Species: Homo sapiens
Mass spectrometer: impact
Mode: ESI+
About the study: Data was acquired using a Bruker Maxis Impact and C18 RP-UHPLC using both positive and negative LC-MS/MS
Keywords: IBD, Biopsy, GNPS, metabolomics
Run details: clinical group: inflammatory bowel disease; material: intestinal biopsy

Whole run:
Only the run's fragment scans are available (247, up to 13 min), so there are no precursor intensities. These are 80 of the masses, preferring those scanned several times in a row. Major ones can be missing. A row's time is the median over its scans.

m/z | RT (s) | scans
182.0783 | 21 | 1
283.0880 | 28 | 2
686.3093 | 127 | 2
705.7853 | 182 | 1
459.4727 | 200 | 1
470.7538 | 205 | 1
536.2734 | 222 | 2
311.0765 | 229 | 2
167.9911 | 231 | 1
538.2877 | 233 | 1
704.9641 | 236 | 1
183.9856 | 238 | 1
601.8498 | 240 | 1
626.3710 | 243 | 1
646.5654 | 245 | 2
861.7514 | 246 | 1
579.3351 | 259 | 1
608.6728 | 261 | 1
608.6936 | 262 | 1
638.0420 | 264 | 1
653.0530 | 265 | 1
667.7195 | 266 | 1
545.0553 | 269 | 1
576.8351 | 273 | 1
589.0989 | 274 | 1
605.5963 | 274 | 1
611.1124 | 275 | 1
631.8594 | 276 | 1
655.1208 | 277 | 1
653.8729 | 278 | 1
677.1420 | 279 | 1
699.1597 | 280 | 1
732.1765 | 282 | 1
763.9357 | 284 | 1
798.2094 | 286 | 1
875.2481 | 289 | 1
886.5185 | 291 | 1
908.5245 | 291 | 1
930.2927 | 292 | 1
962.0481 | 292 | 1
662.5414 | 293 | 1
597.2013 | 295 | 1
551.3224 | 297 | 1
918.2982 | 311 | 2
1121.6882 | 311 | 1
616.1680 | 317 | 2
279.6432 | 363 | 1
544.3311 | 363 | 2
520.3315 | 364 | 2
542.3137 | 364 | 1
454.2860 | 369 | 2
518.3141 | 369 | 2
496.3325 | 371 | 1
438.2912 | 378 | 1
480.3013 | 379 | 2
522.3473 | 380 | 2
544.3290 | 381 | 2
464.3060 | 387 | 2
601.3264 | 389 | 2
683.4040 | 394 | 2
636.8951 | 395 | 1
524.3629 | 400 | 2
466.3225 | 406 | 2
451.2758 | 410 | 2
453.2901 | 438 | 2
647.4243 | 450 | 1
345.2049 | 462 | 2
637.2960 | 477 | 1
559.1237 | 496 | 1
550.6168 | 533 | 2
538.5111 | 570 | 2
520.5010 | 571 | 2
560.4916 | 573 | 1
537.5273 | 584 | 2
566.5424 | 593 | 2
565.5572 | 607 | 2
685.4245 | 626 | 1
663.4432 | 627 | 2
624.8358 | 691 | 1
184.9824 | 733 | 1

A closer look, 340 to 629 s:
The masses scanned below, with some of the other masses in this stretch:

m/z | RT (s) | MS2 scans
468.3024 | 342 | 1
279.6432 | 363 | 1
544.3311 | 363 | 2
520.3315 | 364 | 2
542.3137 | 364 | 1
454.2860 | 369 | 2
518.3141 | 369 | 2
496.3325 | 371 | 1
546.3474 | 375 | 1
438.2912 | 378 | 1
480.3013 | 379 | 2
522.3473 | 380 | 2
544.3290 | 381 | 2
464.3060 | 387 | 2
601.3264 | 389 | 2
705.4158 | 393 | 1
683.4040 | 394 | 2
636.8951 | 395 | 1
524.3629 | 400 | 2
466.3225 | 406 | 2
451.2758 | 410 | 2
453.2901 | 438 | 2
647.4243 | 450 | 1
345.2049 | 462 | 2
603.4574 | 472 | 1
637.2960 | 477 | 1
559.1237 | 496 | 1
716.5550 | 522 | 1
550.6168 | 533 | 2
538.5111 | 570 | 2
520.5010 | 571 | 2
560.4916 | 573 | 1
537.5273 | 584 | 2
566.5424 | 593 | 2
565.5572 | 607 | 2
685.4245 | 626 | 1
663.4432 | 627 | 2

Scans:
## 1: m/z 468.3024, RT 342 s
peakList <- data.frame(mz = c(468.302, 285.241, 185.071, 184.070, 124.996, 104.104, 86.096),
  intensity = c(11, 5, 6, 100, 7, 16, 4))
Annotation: Composition C22H47NO7P+; not identified further. This scan alone may not settle the call.

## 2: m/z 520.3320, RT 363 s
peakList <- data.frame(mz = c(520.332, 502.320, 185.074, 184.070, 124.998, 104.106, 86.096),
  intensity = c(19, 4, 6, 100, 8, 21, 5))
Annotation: Composition C26H51NO7P+; not identified further.

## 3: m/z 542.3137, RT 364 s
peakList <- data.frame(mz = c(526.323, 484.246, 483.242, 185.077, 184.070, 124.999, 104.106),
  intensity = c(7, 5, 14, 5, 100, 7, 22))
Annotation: Mass differences fit C3H9N to 483.242. Best ion formula, uncertain: C26H50NNaO7P+.

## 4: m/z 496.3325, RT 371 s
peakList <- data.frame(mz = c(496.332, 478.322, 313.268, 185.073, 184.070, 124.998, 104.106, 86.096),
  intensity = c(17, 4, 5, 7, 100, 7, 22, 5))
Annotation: Composition C24H51NO7P+; not identified further.

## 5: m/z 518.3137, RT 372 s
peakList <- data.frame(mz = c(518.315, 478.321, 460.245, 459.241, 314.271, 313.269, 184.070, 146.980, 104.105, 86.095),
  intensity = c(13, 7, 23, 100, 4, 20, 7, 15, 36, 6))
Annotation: Mass differences fit C3H9N to 459.241. Low-mass fragments fit 104.105 C5H14NO+, 86.095 C5H12N+. Often a marker: 104.105 (choline); isomers are possible. No formula scored well. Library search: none.

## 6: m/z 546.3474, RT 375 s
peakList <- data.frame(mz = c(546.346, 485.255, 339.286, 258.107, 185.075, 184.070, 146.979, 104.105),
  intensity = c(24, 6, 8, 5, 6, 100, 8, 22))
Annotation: Composition C28H53NO7P+; not identified further. This scan alone may not settle the call.

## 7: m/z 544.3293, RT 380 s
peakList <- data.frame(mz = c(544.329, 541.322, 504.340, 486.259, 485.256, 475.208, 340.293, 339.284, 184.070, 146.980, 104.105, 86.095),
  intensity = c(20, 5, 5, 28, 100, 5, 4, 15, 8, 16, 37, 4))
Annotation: Mass differences fit C3H9N to 485.256. Composition C26H52NNaO7P+; not identified further.

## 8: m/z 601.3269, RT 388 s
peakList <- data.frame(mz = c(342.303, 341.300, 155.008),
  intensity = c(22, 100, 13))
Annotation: Likely the lipid LPI 18:0 (C27H53O12P, [M+H]+).

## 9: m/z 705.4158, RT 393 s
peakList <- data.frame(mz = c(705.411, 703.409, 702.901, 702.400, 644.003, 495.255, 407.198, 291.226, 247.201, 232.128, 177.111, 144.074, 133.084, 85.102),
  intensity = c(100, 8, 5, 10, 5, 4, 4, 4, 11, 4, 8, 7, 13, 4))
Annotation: Low-mass fragments fit 85.102 C6H13+. No formula scored well. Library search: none.

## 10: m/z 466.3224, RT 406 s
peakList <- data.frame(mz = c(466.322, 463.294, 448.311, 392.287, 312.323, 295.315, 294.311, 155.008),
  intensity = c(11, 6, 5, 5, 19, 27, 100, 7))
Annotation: Best ion formula, uncertain: C23H49NO6P+. This scan alone may not settle the call.

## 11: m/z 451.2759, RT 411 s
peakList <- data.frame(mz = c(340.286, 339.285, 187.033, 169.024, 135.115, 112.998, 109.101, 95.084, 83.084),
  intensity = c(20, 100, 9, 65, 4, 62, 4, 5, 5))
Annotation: Best ion formula, uncertain: C22H44O7P+. This scan alone may not settle the call.
Possible structures for C22H43O7P [M+H]+ (probability):
  CCCCCCCCC=CCCCCCCCC(=O)OCC(O)COP(=O)(O)OC, p=0.40
  CCCCCCCCC=CCCCCCCCC(=O)OC(CO)COP(=O)(O)OC, p=0.05
  other, p=0.55

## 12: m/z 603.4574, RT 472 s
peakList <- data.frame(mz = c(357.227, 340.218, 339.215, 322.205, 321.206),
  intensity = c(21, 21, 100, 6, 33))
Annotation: Candidate ion formulas, none certain: C32H63N2O8+, score 0.09. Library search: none.

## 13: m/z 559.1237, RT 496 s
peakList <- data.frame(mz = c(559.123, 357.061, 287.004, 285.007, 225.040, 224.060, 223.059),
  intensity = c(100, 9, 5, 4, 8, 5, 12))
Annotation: Reads as siloxane background ion. This scan alone may not settle the call.

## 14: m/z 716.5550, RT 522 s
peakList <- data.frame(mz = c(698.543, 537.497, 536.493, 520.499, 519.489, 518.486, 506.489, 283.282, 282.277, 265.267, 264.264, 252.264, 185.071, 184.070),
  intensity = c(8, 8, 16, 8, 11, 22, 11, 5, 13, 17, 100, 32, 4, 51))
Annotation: [M+H]+ of PC O-32:2, C40H78NO7P (rule-based lipid annotation). Sum composition; the individual chains are not resolved.

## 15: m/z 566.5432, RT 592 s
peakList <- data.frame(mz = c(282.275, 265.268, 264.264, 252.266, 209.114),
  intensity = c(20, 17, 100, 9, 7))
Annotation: Best ion formula, uncertain: C36H72NO3+. This scan alone may not settle the call. Much of the strong signal is not assigned to this ion.

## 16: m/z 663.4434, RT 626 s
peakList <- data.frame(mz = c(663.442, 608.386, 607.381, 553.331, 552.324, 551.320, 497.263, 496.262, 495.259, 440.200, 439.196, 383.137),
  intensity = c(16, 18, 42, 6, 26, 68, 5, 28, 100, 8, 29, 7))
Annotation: Mass differences fit C4H8 to 607.381. Candidate ion formulas, none certain: C38H63O9+, score 0.16; C36H64NaO9+, score 0.12. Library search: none.

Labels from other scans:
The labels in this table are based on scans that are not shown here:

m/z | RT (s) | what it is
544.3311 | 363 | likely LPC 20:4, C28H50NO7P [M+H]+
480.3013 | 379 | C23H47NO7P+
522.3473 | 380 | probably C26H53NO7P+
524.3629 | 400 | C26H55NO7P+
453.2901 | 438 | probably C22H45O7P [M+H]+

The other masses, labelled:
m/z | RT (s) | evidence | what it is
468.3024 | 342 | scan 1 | probably C22H47NO7P+
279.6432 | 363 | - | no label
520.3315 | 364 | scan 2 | probably C26H51NO7P+
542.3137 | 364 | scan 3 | tentatively C26H50NNaO7P+
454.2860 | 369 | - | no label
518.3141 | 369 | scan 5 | no label
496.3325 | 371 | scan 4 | probably C24H51NO7P+
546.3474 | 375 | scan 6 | probably C28H53NO7P+
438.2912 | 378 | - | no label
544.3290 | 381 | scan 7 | probably C26H52NNaO7P+
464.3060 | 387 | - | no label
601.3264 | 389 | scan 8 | likely LPI 18:0, C27H53O12P [M+H]+
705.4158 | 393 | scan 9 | no label
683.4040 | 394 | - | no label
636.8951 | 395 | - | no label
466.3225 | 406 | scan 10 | tentatively C23H49NO6P+
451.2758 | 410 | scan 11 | tentatively C22H44O7P+
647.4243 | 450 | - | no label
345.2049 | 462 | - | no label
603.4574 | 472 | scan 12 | no label
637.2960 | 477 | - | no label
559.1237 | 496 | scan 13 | probably a siloxane background ion
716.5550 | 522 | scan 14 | PC O-32:2, C40H78NO7P [M+H]+
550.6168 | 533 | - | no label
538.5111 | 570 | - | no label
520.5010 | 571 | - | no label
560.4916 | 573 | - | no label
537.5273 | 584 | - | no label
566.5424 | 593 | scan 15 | tentatively C36H72NO3+ (the spectrum may be mixed)
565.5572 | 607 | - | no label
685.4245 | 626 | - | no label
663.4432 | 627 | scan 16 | no label